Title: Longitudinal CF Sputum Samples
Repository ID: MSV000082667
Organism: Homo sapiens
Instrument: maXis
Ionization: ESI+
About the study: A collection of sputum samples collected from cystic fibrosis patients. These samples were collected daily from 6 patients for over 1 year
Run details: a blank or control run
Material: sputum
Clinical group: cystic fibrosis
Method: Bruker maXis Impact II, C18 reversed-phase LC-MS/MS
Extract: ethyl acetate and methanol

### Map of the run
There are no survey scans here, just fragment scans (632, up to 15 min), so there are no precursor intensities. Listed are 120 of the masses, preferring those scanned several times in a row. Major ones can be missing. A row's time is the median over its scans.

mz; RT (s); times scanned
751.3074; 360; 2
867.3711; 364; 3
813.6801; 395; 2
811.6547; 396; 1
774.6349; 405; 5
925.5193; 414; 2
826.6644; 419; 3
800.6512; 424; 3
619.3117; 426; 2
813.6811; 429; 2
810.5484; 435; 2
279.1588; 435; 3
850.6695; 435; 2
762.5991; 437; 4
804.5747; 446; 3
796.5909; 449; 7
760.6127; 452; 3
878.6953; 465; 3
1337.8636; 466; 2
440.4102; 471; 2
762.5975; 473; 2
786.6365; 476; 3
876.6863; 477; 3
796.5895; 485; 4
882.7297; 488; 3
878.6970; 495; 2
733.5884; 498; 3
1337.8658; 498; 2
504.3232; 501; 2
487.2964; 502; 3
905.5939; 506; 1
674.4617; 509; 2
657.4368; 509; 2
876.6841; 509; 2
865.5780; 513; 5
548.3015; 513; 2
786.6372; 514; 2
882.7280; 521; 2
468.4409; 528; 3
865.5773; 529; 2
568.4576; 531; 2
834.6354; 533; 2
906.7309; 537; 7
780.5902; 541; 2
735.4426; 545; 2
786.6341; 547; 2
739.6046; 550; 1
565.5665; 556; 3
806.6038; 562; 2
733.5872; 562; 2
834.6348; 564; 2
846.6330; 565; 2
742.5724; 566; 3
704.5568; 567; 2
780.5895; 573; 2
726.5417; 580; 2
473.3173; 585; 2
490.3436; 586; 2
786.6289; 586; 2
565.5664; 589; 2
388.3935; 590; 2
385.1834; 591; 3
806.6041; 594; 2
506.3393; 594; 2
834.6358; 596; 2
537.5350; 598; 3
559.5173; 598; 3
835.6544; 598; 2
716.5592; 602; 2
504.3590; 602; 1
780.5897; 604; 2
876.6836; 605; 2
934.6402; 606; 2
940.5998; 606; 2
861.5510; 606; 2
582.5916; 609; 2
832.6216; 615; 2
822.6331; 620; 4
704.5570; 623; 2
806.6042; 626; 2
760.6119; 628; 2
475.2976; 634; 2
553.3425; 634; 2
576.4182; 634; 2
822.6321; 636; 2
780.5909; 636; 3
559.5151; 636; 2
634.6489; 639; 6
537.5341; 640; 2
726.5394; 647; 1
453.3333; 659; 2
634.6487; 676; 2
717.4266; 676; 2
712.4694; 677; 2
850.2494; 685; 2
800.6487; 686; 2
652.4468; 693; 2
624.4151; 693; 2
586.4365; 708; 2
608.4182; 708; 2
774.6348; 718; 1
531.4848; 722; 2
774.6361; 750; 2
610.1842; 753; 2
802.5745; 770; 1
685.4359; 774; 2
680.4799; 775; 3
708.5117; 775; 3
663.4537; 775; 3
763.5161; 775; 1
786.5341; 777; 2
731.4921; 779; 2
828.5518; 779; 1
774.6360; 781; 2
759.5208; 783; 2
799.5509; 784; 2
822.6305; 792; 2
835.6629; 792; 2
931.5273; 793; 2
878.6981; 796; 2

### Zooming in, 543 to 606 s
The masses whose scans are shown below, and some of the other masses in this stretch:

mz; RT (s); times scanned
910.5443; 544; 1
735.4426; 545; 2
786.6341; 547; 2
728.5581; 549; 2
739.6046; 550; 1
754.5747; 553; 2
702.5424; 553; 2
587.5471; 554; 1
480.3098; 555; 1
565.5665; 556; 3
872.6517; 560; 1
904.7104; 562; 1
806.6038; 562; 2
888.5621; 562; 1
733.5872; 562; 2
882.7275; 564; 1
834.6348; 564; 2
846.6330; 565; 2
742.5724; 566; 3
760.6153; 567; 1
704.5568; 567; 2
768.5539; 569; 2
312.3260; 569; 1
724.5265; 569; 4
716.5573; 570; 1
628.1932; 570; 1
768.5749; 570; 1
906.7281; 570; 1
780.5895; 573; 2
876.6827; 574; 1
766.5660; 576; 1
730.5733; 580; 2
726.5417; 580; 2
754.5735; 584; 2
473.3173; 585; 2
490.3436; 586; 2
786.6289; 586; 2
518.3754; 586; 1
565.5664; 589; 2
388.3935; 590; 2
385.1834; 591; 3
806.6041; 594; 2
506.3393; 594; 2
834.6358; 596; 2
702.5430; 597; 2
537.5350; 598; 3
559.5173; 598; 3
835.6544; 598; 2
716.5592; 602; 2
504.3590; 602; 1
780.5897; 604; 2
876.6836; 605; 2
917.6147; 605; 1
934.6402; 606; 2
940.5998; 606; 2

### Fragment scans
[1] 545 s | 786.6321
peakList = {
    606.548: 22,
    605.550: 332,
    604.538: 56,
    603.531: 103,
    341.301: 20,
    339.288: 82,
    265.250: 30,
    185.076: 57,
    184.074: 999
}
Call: Precursor ion composition C45H89NO7P+; no structure assigned.
Peaks:
605.550: C39H73O4+
603.531: C39H71O4+
339.288: C21H39O3+

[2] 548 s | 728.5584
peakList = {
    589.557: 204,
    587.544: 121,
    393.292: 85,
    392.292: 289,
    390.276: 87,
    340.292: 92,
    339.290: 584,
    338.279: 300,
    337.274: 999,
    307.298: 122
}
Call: [M+H]+ of PE O-36:3, C41H78NO7P. (p = 0.91).
Peaks:
589.557: C39H73O3+
339.290: C21H39O3+
337.274: C21H37O3+
307.298: C21H39O+

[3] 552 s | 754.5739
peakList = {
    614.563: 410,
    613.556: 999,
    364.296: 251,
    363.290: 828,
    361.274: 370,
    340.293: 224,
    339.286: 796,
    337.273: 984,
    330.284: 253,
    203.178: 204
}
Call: Ion formula C43H81NO7P+; adduct and structure open. (p = 0.99). Class: Glycerophospholipids.
Peaks:
614.563: C37H77NO3P+
613.556: C41H73O3+
363.290: C23H39O3+
361.274: C23H37O3+
339.286: C21H39O3+
337.273: C21H37O3+
203.178: C15H23+

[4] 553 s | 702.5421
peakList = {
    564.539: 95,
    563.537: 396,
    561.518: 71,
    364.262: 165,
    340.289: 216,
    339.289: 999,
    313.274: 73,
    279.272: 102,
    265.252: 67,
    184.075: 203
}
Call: Ion formula C39H77NO7P+; adduct and structure open. (p = 1.00).
Peaks:
563.537: C37H71O3+
339.289: C21H39O3+
313.274: C19H37O3+
265.252: C18H33O+

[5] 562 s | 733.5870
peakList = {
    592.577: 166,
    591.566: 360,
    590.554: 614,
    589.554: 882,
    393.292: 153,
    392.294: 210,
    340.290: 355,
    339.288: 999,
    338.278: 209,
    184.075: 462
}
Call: Ion formula probably C40H82N2O7P+.
Peaks:
338.278: C17H41NO3P+

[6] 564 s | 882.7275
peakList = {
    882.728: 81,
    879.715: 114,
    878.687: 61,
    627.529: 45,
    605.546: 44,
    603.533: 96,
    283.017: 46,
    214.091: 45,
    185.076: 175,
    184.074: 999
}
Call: ether phosphatidylcholine; PC O-44:3; C52H100NO7P; [M+H]+.
Peaks:
882.728: C52H101NO7P+ (precursor)
603.533: C39H71O4+

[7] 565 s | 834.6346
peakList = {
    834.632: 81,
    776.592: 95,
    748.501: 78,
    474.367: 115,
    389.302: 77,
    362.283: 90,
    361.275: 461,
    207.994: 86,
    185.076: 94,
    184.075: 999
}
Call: Precursor ion composition C49H89NO7P+; no structure assigned.
Peaks:
834.632: C49H89NO7P+ (precursor)
776.592: C46H83NO6P+ (loss of C3H6O)
474.367: C26H53NO4P+
389.302: C25H41O3+

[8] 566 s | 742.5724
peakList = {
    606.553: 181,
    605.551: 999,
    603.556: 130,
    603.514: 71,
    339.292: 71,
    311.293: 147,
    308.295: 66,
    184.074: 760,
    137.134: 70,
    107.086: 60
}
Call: Ion formula probably C42H81NO7P+.
Peaks:
605.551: C39H73O4+
311.293: C20H39O2+
308.295: C20H38NO+
107.086: C8H11+

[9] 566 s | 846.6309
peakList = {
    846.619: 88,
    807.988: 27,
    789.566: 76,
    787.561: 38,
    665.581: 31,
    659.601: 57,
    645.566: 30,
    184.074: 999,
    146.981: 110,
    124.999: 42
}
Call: Tentatively the lipid PC O-42:7 (C50H88NO7P, [M+H]+). This scan alone may not settle the call. (p = 0.67).
Peaks:
659.601: C43H79O4+
124.999: C2H6O4P+

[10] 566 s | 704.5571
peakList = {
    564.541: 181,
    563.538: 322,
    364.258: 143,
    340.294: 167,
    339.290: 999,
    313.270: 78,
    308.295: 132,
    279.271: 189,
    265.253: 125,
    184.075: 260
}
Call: Ion formula C39H79NO7P+; adduct and structure open. (p = 1.00). Class: Glycerophospholipids.
Peaks:
563.538: C37H71O3+
364.258: C18H39NO4P+
339.290: C21H39O3+
313.270: C19H37O3+
308.295: C20H38NO+
265.253: C18H33O+

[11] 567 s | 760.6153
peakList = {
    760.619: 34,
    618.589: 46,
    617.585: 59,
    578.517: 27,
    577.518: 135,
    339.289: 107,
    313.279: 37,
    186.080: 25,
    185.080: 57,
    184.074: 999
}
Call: Tentatively the lipid PC O-35:1 (C43H86NO7P, [M+H]+). (p = 0.61).
Peaks:
760.619: C43H87NO7P+ (precursor)
618.589: C37H81NO3P+
617.585: C41H77O3+
577.518: C37H69O4+
339.289: C21H39O3+

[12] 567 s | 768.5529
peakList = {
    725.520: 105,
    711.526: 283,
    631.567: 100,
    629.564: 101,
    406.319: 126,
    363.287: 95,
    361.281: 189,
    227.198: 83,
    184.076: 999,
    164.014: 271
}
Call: Ion formula probably C43H79NO8P+.
Peaks:
711.526: C41H76O7P+ (loss of C2H3NO)
631.567: C41H75O4+
363.287: C23H39O3+
227.198: C14H27O2+

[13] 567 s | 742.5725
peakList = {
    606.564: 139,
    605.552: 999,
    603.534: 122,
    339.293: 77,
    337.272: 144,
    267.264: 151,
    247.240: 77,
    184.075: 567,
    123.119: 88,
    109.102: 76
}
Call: [M+H]+ of PC O-34:3, C42H80NO7P (rule-based lipid annotation).
Peaks:
605.552: C39H73O4+
603.534: C39H71O4+
337.272: C21H37O3+
247.240: C18H31+
109.102: C8H13+

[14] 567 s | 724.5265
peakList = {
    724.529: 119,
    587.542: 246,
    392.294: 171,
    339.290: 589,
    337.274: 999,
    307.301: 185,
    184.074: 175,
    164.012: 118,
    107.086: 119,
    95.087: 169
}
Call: Ion formula C41H75NO7P+; adduct and structure open. (p = 0.96). Class: Glycerophospholipids. This scan alone may not settle the call.
Peaks:
724.529: C41H75NO7P+ (precursor)
587.542: C39H71O3+
339.290: C21H39O3+
337.274: C21H37O3+
307.301: C21H39O+
107.086: C8H11+

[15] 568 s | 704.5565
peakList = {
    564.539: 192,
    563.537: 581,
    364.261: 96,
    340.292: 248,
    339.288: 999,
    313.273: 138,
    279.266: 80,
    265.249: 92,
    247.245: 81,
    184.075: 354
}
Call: Ion formula C39H79NO7P+; adduct and structure open. (p = 1.00). Class: Glycerophospholipids.
Peaks:
563.537: C37H71O3+
339.288: C21H39O3+
313.273: C19H37O3+
279.266: C19H35O+

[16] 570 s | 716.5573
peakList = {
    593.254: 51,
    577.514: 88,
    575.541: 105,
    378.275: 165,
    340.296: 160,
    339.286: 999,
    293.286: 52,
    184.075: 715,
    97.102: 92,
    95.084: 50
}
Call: Ion formula C40H79NO7P+; adduct and structure open. (p = 0.99). Class: Glycerophospholipids.
Peaks:
575.541: C38H71O3+
378.275: C19H41NO4P+
339.286: C21H39O3+
293.286: C20H37O+
97.102: C7H13+
95.084: C7H11+

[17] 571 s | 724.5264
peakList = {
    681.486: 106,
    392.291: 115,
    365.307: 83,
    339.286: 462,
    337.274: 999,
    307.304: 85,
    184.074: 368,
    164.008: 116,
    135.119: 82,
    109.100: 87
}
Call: Ion formula C41H75NO7P+; adduct and structure open. This scan alone may not settle the call. (p = 0.97).
Peaks:
681.486: C39H70O7P+ (loss of C2H5N)
339.286: C21H39O3+
337.274: C21H37O3+
109.100: C8H13+

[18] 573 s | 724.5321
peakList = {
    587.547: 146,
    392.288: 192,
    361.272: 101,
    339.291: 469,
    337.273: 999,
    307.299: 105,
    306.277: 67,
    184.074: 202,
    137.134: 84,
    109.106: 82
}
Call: Ion formula probably C41H75NO7P+. (p = 0.87). Class: Glycerophospholipids. This scan alone may not settle the call.
Peaks:
392.288: C20H43NO4P+
361.272: C23H37O3+
337.273: C21H37O3+
307.299: C21H39O+
306.277: C20H36NO+

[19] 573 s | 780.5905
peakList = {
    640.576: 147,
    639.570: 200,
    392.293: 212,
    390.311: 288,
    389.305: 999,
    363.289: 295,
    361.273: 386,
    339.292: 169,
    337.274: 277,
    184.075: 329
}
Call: Ion formula C45H83NO7P+; adduct and structure open. (p = 0.92). Class: Glycerophospholipids.
Peaks:
640.576: C39H79NO3P+
639.570: C43H75O3+
389.305: C25H41O3+
363.289: C23H39O3+
361.273: C23H37O3+
337.274: C21H37O3+

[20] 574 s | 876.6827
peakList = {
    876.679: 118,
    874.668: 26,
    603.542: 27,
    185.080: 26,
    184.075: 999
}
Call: Lipid: PC O-44:6 (C52H94NO7P, [M+H]+).

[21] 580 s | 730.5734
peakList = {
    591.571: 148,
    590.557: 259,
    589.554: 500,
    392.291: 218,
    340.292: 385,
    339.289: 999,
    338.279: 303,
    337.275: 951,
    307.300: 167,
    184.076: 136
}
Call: Ion formula C41H81NO7P+; adduct and structure open. (p = 0.94). Class: Glycerophospholipids. This scan alone may not settle the call.
Peaks:
591.571: C39H75O3+
590.557: C35H77NO3P+
589.554: C39H73O3+
339.289: C21H39O3+
337.275: C21H37O3+
307.300: C21H39O+

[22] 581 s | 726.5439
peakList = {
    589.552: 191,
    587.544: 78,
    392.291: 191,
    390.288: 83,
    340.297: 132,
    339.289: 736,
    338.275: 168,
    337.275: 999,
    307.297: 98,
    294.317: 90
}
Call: Ion formula C41H77NO7P+; adduct and structure open. (p = 0.98).
Peaks:
589.552: C39H73O3+
587.544: C39H71O3+
339.289: C21H39O3+
337.275: C21H37O3+
307.297: C21H39O+
294.317: C20H40N+

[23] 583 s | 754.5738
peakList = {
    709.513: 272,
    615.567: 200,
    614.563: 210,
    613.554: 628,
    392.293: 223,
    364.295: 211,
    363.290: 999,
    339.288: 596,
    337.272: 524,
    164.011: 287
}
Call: Ion formula C43H81NO7P+; adduct and structure open. (p = 0.95). Class: Glycerophospholipids.
Peaks:
709.513: C41H74O7P+ (loss of C2H7N)
615.567: C41H75O3+
614.563: C37H77NO3P+
613.554: C41H73O3+
363.290: C23H39O3+
339.288: C21H39O3+
337.272: C21H37O3+
164.011: C4H7NO4P+

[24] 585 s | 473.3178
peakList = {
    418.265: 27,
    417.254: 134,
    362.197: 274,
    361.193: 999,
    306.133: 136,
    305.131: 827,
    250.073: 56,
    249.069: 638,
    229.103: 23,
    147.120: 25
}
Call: Likely formula C29H45O3P ([M+H]+, ion C29H46O3P+). (p = 0.93). Class: Benzene and substituted derivatives.
Peaks:
417.254: C25H38O3P+ (loss of C4H8)
361.193: C21H30O3P+
305.131: C17H22O3P+
Candidates for C29H45O3P [M+H]+, with the chance of each:
CC(C)(C)c1ccc(OP(C)(=O)Oc2ccc(C(C)(C)C)cc2C(C)(C)C)c(C(C)(C)C)c1 0.25
bis(2,4-ditert-butylphenyl) methyl phosphite, COP(Oc1ccc(C(C)(C)C)cc1C(C)(C)C)Oc1ccc(C(C)(C)C)cc1C(C)(C)C 0.14
Cc1cc(C(C)(C)C)c(OP(O)Oc2ccc(C(C)(C)C)cc2C(C)(C)C)c(C(C)(C)C)c1 0.11
something else 0.50

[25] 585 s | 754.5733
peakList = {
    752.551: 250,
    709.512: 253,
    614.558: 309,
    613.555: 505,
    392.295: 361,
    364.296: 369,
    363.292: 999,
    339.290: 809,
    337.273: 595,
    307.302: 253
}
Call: Ion formula C43H81NO7P+; adduct and structure open. (p = 0.98). Class: Glycerophospholipids.
Peaks:
709.512: C41H74O7P+ (loss of C2H7N)
614.558: C37H77NO3P+
613.555: C41H73O3+
339.290: C21H39O3+
337.273: C21H37O3+

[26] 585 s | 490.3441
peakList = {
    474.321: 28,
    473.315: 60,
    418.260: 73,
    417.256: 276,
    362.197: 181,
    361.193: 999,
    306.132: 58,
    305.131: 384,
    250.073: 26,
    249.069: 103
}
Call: Appears at about the same time as scan 24, and the two masses fit one molecule, C29H45O3P, as [M+H]+ there and [M+NH4]+ here. So this ion is probably C29H49NO3P+.
Peaks:
473.315: C29H46O3P+ (loss of NH3)
417.256: C25H38O3P+ (loss of C4H11N)
361.193: C21H30O3P+
305.131: C17H22O3P+
Candidates for C29H45O3P [M+NH4]+, with the chance of each:
bis(2,4-ditert-butylphenyl) methyl phosphite, COP(Oc1ccc(C(C)(C)C)cc1C(C)(C)C)Oc1ccc(C(C)(C)C)cc1C(C)(C)C 0.29
CC(C)(C)c1ccc(OP(C)(=O)Oc2ccc(C(C)(C)C)cc2C(C)(C)C)c(C(C)(C)C)c1 0.08
something else 0.63

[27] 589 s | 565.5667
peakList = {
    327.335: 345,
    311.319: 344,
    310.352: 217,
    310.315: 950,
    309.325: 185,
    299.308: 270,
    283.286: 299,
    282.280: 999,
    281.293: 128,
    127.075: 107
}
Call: [M+H]+ of C36H72N2O2; probably N-[2-(hexadecanoylamino)ethyl]octadecanamide, CCCCCCCCCCCCCCCCCC(=O)NCCNC(=O)CCCCCCCCCCCCCCC or a near isomer. This scan alone may not settle the call. (p = 0.74).
Peaks:
327.335: C20H43N2O+
309.325: C20H41N2+
282.280: C18H36NO+
281.293: C18H37N2+
127.075: C7H11O2+

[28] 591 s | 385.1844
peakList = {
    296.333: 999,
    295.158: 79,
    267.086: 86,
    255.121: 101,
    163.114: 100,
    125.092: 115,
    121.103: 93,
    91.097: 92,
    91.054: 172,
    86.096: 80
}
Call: Small ions: 91.054 C7H7+, 86.096 C5H12N+. Commonly read as 91.054 (benzyl or tropylium), though other structures fit.

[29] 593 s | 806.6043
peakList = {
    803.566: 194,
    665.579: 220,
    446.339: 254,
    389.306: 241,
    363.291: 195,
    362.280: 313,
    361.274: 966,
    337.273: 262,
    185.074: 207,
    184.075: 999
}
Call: Ion formula probably C47H85NO7P+. (p = 0.81).
Peaks:
446.339: C24H49NO4P+
389.306: C25H41O3+
361.274: C23H37O3+
337.273: C21H37O3+

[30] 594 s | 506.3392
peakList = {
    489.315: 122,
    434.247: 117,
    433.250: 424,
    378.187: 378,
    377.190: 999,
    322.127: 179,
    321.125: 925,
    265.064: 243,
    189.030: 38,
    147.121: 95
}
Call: Tentatively bis(2,4-ditert-butylphenyl) methyl phosphate, COP(=O)(Oc1ccc(C(C)(C)C)cc1C(C)(C)C)Oc1ccc(C(C)(C)C)cc1C(C)(C)C (C29H45O4P, [M+NH4]+). (p = 0.60).
Peaks:
489.315: C29H46O4P+ (loss of NH3)
434.247: C24H37NO4P+ (loss of C5H12)
433.250: C25H38O4P+ (loss of C4H11N)
377.190: C21H30O4P+
321.125: C17H22O4P+
Candidates for C29H45O4P [M+NH4]+, with the chance of each:
bis(2,4-ditert-butylphenyl) methyl phosphate, COP(=O)(Oc1ccc(C(C)(C)C)cc1C(C)(C)C)Oc1ccc(C(C)(C)C)cc1C(C)(C)C 0.60
something else 0.40

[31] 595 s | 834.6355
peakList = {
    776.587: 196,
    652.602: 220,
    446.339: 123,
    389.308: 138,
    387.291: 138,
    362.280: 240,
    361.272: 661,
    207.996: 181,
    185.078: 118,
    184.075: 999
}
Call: Precursor ion composition C49H89NO7P+; no structure assigned.
Peaks:
776.587: C46H83NO6P+ (loss of C3H6O)
652.602: C44H78NO2+
387.291: C25H39O3+
362.280: C19H41NO3P+
361.272: C23H37O3+

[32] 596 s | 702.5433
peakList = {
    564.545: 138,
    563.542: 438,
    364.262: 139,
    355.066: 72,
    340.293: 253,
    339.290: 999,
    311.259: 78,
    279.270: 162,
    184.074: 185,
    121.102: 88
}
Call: Ion formula C39H77NO7P+; adduct and structure open. This scan alone may not settle the call. (p = 0.96).
Peaks:
563.542: C37H71O3+
339.290: C21H39O3+
311.259: C19H35O3+
279.270: C19H35O+

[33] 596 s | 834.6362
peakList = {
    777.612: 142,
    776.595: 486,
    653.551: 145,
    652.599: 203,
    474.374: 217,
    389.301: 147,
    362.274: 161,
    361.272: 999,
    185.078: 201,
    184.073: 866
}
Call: Ion formula probably C49H89NO7P+. (p = 0.57). Class: Glycerophospholipids.
Peaks:
777.612: C47H86O6P+ (loss of C2H3NO)
776.595: C46H83NO6P+ (loss of C3H6O)
652.599: C44H78NO2+
389.301: C25H41O3+
361.272: C23H37O3+

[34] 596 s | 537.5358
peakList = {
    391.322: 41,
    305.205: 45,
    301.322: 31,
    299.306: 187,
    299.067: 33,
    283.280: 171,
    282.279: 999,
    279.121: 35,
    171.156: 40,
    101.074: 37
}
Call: Tentatively N-[2-(hexadecanoylamino)ethyl]hexadecanamide, CCCCCCCCCCCCCCCC(=O)NCCNC(=O)CCCCCCCCCCCCCCC or a related isomer (C34H68N2O2, [M+H]+). (p = 0.51).
Peaks:
299.306: C18H39N2O+
282.279: C18H36NO+
Candidates for C34H68N2O2 [M+H]+, with the chance of each:
N-[2-(hexadecanoylamino)ethyl]hexadecanamide, CCCCCCCCCCCCCCCC(=O)NCCNC(=O)CCCCCCCCCCCCCCC 0.37
something else 0.63

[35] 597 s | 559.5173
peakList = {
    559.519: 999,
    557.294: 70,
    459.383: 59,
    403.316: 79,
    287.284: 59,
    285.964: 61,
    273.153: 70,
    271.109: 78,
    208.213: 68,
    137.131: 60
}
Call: Comes out with scan 34, and together they fit one molecule, C34H68N2O2, as [M+H]+ there and [M+Na]+ here. So this ion is probably C34H68N2NaO2+.

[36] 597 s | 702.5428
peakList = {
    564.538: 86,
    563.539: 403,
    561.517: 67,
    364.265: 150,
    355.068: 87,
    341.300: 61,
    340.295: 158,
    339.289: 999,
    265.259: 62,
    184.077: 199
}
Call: Ion formula C39H77NO7P+; adduct and structure open. (p = 0.98). Class: Glycerophospholipids.
Peaks:
563.539: C37H71O3+
364.265: C25H34NO+
339.289: C21H39O3+

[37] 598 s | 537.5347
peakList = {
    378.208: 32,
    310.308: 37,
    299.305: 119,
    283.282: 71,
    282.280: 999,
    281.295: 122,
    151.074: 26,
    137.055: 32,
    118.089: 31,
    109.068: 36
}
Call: Tentatively N-[2-(hexadecanoylamino)ethyl]hexadecanamide, CCCCCCCCCCCCCCCC(=O)NCCNC(=O)CCCCCCCCCCCCCCC or a related isomer (C34H68N2O2, [M+H]+). (p = 0.69). Class: Fatty Acyls.
Peaks:
299.305: C18H39N2O+
282.280: C18H36NO+
281.295: C18H37N2+

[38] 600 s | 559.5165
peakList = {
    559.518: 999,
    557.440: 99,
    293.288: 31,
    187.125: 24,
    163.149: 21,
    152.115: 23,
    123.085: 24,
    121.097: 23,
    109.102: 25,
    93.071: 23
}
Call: Appears at about the same time as scan 34, and the two masses fit one molecule, C34H68N2O2, as [M+H]+ there and [M+Na]+ here. That would make the ion C34H68N2NaO2+.

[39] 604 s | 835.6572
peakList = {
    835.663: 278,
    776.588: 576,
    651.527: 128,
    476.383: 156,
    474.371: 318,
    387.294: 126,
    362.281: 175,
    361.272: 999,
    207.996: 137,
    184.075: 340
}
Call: Precursor loses C3H9N to 776.588.

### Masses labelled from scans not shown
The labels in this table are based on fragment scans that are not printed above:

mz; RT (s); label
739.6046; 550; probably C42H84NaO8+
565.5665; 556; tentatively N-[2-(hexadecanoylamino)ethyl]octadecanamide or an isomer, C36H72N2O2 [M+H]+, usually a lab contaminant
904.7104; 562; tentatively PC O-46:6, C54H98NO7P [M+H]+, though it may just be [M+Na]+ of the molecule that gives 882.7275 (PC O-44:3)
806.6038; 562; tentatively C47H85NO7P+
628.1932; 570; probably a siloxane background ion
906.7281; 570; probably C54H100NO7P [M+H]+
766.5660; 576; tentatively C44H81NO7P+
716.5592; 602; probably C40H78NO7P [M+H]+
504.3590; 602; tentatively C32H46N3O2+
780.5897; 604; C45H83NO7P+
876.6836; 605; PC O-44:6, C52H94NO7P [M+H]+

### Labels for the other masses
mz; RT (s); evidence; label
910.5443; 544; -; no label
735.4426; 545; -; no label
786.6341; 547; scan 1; C45H89NO7P+
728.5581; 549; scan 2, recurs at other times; PE O-36:3, C41H78NO7P [M+H]+ (perhaps background, or a peak's tail)
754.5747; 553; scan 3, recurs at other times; C43H81NO7P+ (perhaps background, or a peak's tail)
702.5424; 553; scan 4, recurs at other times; C39H77NO7P+ (perhaps background, or a peak's tail)
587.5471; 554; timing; probably [M+Na]+ of the molecule that gives 565.5665 (tentatively N-[2-(hexadecanoylamino)ethyl]octadecanamide or an isomer), usually a lab contaminant
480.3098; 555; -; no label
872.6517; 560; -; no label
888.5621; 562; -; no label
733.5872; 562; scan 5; tentatively C40H82N2O7P+
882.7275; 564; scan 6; PC O-44:3, C52H100NO7P [M+H]+
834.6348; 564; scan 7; C49H89NO7P+
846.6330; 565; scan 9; tentatively PC O-42:7, C50H88NO7P [M+H]+
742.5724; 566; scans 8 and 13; PC O-34:3, C42H80NO7P [M+H]+
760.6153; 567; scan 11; tentatively PC O-35:1, C43H86NO7P [M+H]+
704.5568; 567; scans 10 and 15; C39H79NO7P+
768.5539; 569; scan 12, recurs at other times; tentatively C43H79NO8P+ (perhaps background, or a peak's tail)
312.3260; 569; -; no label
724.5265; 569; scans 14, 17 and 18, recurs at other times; probably C41H75NO7P+ (perhaps background, or a peak's tail)
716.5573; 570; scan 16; C40H79NO7P+
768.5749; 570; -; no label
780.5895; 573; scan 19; C45H83NO7P+
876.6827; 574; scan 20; PC O-44:6, C52H94NO7P [M+H]+
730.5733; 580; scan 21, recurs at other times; probably C41H81NO7P+ (perhaps background, or a peak's tail)
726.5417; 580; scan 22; C41H77NO7P+
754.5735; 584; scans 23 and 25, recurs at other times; C43H81NO7P+ (perhaps background, or a peak's tail)
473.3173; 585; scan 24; probably C29H45O3P [M+H]+
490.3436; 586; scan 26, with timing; probably [M+NH4]+ of the molecule that gives 473.3173 (C29H45O3P)
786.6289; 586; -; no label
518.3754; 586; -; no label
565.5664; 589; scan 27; likely N-[2-(hexadecanoylamino)ethyl]octadecanamide or an isomer, C36H72N2O2 [M+H]+, usually a lab contaminant
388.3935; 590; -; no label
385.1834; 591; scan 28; no label
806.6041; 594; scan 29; tentatively C47H85NO7P+
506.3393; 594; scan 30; tentatively bis(2,4-ditert-butylphenyl) methyl phosphate, C29H45O4P [M+NH4]+, usually a lab contaminant
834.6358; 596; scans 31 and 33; C49H89NO7P+
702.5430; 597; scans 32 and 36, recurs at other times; probably C39H77NO7P+ (perhaps background, or a peak's tail)
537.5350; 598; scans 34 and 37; tentatively N-[2-(hexadecanoylamino)ethyl]hexadecanamide or an isomer, C34H68N2O2 [M+H]+, usually a lab contaminant
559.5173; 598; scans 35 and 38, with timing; probably [M+Na]+ of the molecule that gives 537.5350 (tentatively N-[2-(hexadecanoylamino)ethyl]hexadecanamide or an isomer), usually a lab contaminant
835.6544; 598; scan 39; no label
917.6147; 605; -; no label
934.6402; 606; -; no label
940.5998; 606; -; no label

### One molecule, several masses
- At 556 s, 2 masses probably come from one molecule, tentatively N-[2-(hexadecanoylamino)ethyl]octadecanamide or an isomer (C36H72N2O2), usually a lab contaminant: 565.5665 [M+H]+ and 587.5471 [M+Na]+.
- At 585 s, 2 masses probably come from one molecule, C29H45O3P: 473.3173 [M+H]+ and 490.3436 [M+NH4]+.
- At 598 s, 2 masses probably come from one molecule, tentatively N-[2-(hexadecanoylamino)ethyl]hexadecanamide or an isomer (C34H68N2O2), usually a lab contaminant: 537.5350 [M+H]+ and 559.5173 [M+Na]+.